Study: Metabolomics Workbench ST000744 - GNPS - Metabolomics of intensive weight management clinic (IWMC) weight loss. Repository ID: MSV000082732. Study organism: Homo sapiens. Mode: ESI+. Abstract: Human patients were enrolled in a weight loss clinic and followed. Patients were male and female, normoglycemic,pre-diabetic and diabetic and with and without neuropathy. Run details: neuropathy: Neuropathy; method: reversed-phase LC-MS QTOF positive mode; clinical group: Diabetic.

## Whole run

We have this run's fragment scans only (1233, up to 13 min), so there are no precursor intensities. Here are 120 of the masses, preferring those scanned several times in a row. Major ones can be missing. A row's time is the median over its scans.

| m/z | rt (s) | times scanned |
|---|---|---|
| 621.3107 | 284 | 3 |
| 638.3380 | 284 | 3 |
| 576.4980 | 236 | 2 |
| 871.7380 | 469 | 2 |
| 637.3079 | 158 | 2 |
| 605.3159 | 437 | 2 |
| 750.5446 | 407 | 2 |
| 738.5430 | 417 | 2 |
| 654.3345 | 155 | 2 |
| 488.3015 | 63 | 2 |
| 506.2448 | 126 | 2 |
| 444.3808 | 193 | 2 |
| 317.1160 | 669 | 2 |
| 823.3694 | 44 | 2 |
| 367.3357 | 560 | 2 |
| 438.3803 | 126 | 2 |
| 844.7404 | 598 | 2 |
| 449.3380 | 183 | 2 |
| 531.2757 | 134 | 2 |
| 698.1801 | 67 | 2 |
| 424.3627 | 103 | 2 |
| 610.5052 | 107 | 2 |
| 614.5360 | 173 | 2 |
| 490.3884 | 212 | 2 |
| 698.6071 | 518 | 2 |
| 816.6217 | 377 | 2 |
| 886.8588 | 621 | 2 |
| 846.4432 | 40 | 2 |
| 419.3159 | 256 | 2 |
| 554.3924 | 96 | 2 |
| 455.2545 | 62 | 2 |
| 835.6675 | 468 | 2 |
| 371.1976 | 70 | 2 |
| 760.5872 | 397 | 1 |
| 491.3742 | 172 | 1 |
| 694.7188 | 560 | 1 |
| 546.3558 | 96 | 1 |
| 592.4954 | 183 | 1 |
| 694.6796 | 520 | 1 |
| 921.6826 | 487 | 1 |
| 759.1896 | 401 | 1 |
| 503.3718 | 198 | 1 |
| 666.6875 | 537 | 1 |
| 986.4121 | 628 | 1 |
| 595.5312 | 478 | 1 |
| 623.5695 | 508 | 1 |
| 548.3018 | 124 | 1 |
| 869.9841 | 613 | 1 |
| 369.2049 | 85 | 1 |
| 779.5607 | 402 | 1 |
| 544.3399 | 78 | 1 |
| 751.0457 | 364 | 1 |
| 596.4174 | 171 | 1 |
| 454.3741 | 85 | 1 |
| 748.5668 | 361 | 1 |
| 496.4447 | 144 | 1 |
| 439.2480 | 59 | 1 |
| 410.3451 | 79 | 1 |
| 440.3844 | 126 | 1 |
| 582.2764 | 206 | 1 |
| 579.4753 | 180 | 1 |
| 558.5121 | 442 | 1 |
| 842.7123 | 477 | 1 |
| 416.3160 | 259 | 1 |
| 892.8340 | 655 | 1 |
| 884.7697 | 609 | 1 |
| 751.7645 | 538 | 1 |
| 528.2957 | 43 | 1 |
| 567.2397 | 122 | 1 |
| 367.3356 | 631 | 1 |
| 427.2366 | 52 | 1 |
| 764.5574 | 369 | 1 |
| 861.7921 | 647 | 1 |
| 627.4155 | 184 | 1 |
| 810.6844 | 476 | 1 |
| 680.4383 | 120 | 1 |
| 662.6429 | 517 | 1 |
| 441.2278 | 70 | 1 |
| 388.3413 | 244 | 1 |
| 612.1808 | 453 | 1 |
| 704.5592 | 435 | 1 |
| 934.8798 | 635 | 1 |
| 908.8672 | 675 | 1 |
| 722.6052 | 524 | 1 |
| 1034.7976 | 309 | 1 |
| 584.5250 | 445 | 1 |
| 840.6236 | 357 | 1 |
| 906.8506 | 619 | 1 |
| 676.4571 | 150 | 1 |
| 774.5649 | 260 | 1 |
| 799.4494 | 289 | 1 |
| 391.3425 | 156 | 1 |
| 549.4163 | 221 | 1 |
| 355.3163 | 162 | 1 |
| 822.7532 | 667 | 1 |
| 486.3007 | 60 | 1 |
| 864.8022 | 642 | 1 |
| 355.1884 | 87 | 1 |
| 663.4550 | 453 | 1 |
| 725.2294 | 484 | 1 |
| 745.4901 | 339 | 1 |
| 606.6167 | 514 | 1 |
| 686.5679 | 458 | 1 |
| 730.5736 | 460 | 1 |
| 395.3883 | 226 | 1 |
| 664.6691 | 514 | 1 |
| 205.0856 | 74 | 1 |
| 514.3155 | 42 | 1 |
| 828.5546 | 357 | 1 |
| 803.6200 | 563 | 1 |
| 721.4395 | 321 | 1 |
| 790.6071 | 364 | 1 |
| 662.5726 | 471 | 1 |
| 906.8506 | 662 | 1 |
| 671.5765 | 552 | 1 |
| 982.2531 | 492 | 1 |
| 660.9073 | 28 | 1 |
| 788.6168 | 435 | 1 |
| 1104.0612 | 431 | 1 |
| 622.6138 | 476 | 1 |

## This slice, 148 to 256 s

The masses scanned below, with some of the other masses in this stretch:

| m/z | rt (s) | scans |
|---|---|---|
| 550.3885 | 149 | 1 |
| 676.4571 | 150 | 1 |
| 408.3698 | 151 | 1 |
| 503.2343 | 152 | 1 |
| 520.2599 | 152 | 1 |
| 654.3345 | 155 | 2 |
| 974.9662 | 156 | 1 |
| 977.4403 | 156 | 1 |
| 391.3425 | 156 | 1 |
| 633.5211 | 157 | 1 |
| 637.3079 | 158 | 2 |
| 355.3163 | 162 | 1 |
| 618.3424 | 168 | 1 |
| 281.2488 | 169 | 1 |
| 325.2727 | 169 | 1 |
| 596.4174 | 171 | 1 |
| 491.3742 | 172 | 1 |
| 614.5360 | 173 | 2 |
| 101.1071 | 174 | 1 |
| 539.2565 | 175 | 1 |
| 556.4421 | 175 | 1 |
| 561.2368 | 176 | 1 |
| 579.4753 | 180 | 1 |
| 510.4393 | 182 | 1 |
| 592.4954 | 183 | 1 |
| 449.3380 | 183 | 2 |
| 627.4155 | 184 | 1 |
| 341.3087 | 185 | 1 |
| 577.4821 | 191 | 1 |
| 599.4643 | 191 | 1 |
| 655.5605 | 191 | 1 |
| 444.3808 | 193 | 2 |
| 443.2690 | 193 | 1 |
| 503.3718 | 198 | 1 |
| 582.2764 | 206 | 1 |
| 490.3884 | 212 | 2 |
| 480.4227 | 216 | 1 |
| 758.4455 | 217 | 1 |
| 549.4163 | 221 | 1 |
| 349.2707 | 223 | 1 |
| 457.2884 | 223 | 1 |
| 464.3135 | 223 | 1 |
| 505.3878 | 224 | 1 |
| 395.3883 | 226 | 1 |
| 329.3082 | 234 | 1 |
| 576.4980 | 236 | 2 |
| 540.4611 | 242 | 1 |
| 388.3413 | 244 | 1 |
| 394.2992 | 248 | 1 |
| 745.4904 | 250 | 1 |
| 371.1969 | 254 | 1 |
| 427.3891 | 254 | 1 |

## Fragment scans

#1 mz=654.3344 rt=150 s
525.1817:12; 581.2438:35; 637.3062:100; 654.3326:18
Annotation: [M+NH4]+ of C33H50O8P2; best candidate, uncertain: CC(C)(C)c1ccc(OP2(=O)OCC3(CO2)COP(=O)(Oc2ccc(C(C)(C)C)cc2C(C)(C)C)OC3)c(C(C)(C)C)c1.
Peak formulas, by exact mass: 654.3326 = C33H54NO8P2+ precursor; 637.3062 = C33H51O8P2+; 581.2438 = C29H43O8P2+; 525.1817 = C25H35O8P2+
Possible structures for C33H50O8P2 [M+NH4]+ (probability): CC(C)(C)c1ccc(OP2(=O)OCC3(CO2)COP(=O)(Oc2ccc(C(C)(C)C)cc2C(C)(C)C)OC3)c(C(C)(C)C)c1: 0.63; not listed: 0.37

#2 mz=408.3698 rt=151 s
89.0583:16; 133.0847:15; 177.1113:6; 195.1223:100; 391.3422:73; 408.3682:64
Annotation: [M+NH4]+ of C22H46O5; a weak lead is 2-[2-[2-(2-tetradecoxyethoxy)ethoxy]ethoxy]ethanol, CCCCCCCCCCCCCCOCCOCCOCCOCCO or something close to it. Likely class: Organooxygen compounds.
Peak formulas, by exact mass: 408.3682 = C22H50NO5+ precursor; 391.3422 = C22H47O5+; 195.1223 = C8H19O5+

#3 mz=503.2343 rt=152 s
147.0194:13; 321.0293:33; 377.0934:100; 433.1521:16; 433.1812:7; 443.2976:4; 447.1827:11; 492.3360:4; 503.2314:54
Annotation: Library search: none. Ranked ion formulas (unconfirmed): C33H31N2O3+, score 0.30.

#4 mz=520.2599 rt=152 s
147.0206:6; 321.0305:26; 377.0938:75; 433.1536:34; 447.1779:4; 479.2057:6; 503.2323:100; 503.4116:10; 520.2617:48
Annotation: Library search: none. Ranked ion formulas (unconfirmed): C28H39N3NaO3S+, score 0.12. Losses from the precursor: NH3 to 503.2323.

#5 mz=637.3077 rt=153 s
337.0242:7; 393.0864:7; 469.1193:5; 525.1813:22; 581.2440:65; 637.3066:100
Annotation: Elutes with scan 1, and together they fit one molecule, C33H50O8P2, as [M+NH4]+ there and [M+H]+ here. The ion is then C33H51O8P2+.
Peak formulas, by exact mass: 637.3066 = C33H51O8P2+ precursor; 581.2440 = C29H43O8P2+; 525.1813 = C25H35O8P2+; 469.1193 = C21H27O8P2+; 393.0864 = C15H23O8P2+

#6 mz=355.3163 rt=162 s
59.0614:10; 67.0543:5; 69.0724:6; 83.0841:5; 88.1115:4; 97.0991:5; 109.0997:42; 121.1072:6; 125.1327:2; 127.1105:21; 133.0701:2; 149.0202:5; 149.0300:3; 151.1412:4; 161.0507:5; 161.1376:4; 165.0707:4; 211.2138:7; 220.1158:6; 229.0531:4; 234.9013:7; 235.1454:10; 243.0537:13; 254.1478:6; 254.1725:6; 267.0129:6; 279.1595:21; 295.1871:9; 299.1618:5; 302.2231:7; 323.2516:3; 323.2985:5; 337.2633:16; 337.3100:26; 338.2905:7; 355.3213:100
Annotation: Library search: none. Formula: undetermined. Low-mass fragments fit 125.1327 C9H17+, 88.1115 C5H14N+, 67.0543 C5H7+.

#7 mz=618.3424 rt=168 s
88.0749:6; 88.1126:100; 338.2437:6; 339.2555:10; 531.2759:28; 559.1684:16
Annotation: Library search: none. Ranked ion formulas (unconfirmed): C37H48NO7+, score 0.12. Low-mass fragments fit 88.1126 C5H14N+, 88.0749 C4H10NO+.

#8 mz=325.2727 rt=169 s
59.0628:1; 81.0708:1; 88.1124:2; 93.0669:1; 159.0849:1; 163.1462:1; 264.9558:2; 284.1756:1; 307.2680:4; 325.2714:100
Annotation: Ion formula probably C18H38NaO3+. Another ion of the same compound would help confirm this.

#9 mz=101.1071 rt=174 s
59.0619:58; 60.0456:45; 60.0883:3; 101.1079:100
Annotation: C5H13N2+; most likely C5H12N2 as [M+H]+. No structure assigned.

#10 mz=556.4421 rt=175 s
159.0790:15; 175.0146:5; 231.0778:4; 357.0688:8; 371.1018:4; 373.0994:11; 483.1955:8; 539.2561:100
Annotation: Ion formula probably C28H62NO9+. Much of the strong signal is not assigned to this ion.

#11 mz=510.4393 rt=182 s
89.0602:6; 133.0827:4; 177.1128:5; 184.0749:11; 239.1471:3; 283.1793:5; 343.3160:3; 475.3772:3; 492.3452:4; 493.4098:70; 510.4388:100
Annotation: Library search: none. Ranked ion formulas (unconfirmed): C31H57N3NaO+, score 0.80. If right, neutral C31H57N3O, [M+Na]+. If C31H57N3NaO+: fragments: 493.4098 C31H54N2NaO+, 283.1793 C16H24N2NaO+. Losses from the precursor: NH3 to 493.4098.

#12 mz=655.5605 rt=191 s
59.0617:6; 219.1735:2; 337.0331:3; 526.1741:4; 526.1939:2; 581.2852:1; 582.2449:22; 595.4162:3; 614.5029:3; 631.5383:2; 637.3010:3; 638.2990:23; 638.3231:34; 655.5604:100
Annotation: Ion formula probably C38H75N2O6+. Another ion of the same compound would help confirm this.

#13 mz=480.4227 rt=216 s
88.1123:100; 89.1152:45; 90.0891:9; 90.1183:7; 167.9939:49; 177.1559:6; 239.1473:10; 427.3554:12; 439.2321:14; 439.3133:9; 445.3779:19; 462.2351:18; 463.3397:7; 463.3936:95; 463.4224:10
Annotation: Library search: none. Formula: undetermined. Losses from the precursor: NH3 to 463.3936. Low-mass fragments fit 88.1123 C5H14N+.

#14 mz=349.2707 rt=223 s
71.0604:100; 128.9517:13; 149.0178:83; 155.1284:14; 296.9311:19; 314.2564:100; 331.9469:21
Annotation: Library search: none. Formula: undetermined. Low-mass fragments fit 155.1284 C7H15N4+, 71.0604 C3H7N2+.

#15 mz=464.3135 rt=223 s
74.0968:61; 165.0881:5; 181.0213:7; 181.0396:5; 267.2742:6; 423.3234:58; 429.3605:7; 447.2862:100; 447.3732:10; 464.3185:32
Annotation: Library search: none. Formula: undetermined. Losses from the precursor: NH3 to 447.2862. Low-mass fragments fit 74.0968 C4H12N+.

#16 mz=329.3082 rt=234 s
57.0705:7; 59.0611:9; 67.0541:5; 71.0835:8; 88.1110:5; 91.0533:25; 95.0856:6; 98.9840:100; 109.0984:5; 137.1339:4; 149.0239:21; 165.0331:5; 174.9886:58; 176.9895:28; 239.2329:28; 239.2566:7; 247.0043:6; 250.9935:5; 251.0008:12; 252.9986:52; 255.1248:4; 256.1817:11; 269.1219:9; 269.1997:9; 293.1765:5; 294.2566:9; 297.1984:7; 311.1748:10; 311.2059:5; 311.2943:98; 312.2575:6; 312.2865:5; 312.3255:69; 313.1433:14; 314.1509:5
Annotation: C20H41O3+; most likely C20H40O3 as [M+H]+. No structure assigned.

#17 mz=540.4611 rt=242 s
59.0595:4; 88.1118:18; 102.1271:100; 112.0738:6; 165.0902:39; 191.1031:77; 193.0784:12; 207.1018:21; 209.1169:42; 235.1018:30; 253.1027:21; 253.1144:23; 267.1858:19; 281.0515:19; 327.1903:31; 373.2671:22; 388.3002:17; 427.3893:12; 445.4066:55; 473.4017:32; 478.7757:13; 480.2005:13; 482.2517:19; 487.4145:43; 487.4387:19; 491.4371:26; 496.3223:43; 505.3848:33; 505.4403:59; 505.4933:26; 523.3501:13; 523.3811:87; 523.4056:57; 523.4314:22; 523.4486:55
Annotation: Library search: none. Formula: undetermined. Losses from the precursor: NH3 to 523.4314. Low-mass fragments fit 102.1271 C6H16N+, 88.1118 C5H14N+.

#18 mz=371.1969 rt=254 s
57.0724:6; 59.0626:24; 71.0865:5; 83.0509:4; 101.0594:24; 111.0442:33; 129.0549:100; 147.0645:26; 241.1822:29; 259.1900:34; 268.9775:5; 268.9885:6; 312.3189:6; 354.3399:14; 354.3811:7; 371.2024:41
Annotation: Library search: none. Formula: undetermined. Low-mass fragments fit 129.0549 C6H9O3+, 111.0442 C6H7O2+.

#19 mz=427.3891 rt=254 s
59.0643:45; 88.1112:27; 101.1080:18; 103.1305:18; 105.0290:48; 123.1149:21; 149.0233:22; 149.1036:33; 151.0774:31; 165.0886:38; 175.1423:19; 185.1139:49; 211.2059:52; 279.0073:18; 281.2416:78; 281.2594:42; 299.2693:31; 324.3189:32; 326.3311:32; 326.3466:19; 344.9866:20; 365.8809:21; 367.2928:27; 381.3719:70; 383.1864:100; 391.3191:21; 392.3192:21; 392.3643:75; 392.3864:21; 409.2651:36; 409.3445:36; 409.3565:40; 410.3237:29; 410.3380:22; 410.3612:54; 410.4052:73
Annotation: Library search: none. Formula: undetermined. Losses from the precursor: NH3 to 410.3612. Low-mass fragments fit 101.1080 C5H13N2+, 88.1112 C5H14N+.

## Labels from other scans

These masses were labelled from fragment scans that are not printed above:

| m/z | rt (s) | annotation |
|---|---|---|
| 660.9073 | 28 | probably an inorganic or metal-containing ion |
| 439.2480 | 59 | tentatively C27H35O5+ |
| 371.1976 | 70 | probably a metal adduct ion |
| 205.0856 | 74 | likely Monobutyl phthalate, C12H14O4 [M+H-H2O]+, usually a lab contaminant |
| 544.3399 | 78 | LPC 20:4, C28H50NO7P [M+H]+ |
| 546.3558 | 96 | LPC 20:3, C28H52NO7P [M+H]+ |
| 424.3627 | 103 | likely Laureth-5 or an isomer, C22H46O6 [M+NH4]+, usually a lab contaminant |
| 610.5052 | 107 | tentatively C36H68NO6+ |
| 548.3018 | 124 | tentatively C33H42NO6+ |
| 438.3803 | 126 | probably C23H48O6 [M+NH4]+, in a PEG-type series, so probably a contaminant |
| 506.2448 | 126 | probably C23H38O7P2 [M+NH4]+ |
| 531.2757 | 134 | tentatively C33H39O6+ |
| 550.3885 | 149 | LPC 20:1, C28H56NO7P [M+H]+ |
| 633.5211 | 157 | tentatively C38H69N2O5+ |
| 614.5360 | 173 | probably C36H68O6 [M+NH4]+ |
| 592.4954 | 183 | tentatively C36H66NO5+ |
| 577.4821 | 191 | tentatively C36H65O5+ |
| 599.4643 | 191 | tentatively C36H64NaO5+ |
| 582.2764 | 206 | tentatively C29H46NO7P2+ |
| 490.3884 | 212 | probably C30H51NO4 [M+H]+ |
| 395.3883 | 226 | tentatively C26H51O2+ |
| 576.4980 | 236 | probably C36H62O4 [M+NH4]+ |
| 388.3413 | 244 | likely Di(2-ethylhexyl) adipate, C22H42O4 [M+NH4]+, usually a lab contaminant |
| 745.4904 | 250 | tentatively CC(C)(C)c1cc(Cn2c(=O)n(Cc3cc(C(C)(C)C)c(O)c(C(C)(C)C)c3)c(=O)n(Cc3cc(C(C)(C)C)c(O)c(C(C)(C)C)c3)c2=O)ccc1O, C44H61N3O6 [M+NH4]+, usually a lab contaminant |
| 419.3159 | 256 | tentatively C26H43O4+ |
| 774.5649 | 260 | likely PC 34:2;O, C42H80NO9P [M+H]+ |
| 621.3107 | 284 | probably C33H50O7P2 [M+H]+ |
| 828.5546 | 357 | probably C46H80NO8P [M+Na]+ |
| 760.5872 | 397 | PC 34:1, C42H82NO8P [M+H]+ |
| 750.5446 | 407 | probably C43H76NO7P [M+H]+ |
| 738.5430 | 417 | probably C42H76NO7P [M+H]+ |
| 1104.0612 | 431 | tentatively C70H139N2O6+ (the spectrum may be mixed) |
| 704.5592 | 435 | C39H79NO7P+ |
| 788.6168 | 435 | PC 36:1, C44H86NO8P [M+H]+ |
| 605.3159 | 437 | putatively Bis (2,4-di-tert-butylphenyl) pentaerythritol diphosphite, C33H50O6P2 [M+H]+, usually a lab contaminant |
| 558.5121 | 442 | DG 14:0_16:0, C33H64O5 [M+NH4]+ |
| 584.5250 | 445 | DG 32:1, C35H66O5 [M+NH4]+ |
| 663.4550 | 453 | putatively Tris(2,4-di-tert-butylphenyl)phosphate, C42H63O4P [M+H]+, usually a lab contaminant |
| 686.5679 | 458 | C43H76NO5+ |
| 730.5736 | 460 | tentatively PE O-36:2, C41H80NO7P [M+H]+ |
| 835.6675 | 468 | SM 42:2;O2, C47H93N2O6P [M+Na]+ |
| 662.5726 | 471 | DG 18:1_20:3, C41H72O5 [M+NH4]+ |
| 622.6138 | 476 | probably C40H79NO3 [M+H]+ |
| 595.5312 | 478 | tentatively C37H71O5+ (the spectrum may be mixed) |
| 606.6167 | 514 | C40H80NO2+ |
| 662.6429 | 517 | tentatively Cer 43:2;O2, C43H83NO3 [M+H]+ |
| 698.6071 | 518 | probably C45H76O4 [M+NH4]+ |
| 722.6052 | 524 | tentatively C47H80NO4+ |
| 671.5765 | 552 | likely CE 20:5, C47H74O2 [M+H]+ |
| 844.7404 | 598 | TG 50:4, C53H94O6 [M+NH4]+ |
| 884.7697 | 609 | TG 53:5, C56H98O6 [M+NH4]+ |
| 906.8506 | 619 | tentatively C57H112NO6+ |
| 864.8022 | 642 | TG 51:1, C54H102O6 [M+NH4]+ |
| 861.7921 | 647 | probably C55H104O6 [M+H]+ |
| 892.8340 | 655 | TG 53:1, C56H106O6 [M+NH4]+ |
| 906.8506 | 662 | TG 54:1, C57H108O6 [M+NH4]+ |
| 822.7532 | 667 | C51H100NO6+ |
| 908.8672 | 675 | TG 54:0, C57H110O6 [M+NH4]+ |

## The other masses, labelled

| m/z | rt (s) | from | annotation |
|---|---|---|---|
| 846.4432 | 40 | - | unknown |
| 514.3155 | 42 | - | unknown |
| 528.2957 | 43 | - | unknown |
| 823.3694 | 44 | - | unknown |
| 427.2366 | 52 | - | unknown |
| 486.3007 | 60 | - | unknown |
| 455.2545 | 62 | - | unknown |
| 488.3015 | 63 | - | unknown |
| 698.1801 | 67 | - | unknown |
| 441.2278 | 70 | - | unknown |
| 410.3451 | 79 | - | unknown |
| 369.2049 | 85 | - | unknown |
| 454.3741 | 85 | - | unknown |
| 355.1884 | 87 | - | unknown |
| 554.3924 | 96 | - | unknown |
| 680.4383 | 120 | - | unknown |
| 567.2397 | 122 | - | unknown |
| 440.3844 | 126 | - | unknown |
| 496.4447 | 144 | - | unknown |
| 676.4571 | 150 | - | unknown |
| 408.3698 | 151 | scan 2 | tentatively 2-[2-[2-(2-tetradecoxyethoxy)ethoxy]ethoxy]ethanol or an isomer, C22H46O5 [M+NH4]+, usually a lab contaminant |
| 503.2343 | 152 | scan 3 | unknown |
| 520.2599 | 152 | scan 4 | unknown |
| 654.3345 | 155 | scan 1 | tentatively CC(C)(C)c1ccc(OP2(=O)OCC3(CO2)COP(=O)(Oc2ccc(C(C)(C)C)cc2C(C)(C)C)OC3)c(C(C)(C)C)c1, C33H50O8P2 [M+NH4]+, usually a lab contaminant |
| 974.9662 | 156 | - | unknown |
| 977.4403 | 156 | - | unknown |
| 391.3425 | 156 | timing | probably [M+H]+ of the molecule that gives 408.3698 (C22H46O5), usually a lab contaminant |
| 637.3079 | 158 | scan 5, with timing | probably [M+H]+ of the molecule that gives 654.3345 (C33H50O8P2), usually a lab contaminant |
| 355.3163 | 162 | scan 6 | unknown |
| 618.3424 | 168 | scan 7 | unknown |
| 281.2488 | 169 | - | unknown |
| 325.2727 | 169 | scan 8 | tentatively C18H38NaO3+ |
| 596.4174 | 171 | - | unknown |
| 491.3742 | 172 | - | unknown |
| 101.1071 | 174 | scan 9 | probably C5H12N2 [M+H]+ |
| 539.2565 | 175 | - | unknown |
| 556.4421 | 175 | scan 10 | tentatively C28H62NO9+ (the spectrum may be mixed) |
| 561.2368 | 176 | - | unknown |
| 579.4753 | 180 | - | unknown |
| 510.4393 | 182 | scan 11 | unknown |
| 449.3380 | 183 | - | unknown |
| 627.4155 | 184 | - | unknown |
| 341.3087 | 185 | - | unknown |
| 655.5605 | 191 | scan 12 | tentatively C38H75N2O6+ |
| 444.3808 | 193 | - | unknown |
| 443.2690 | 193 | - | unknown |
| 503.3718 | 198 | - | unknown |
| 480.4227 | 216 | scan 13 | unknown |
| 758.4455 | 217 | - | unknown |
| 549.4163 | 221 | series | likely an ethoxylated polymer, in a series 44.026 Da apart in neutral mass |
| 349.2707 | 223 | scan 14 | unknown |
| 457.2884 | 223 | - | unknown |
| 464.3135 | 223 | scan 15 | unknown |
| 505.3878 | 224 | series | likely an ethoxylated polymer, in a series 44.026 Da apart in neutral mass |
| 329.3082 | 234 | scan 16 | probably C20H40O3 [M+H]+ |
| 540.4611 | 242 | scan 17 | unknown |
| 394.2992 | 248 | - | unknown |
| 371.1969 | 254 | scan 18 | unknown |
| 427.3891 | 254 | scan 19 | unknown |
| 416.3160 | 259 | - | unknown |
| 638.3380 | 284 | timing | probably [M+NH4]+ of the molecule that gives 621.3107 (C33H50O7P2) |
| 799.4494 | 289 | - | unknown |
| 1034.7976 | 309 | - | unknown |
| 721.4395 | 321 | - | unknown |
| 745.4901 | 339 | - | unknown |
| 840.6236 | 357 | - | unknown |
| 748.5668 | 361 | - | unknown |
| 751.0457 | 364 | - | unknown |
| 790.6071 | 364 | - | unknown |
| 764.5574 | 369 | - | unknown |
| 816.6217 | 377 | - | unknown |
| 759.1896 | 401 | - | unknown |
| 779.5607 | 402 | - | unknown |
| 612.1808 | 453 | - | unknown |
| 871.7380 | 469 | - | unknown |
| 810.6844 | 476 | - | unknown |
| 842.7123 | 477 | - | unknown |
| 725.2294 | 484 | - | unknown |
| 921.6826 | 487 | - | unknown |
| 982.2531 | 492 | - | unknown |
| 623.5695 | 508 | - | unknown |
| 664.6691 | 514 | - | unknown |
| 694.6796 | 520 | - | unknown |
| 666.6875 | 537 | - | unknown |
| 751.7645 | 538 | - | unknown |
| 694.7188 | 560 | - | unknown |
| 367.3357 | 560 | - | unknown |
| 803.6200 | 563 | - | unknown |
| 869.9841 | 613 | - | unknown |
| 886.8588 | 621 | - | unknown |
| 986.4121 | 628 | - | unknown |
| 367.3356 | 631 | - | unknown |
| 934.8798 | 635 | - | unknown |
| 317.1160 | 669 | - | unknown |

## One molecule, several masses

- At 151 s, 2 masses probably come from one molecule, tentatively 2-[2-[2-(2-tetradecoxyethoxy)ethoxy]ethoxy]ethanol or an isomer (C22H46O5), usually a lab contaminant: 408.3698 [M+NH4]+ and 391.3425 [M+H]+.
- At 155 s, 2 masses probably come from one molecule, tentatively CC(C)(C)c1ccc(OP2(=O)OCC3(CO2)COP(=O)(Oc2ccc(C(C)(C)C)cc2C(C)(C)C)OC3)c(C(C)(C)C)c1 (C33H50O8P2), usually a lab contaminant: 654.3345 [M+NH4]+ and 637.3079 [M+H]+.
- At 284 s, 2 masses probably come from one molecule, C33H50O7P2: 621.3107 [M+H]+ and 638.3380 [M+NH4]+.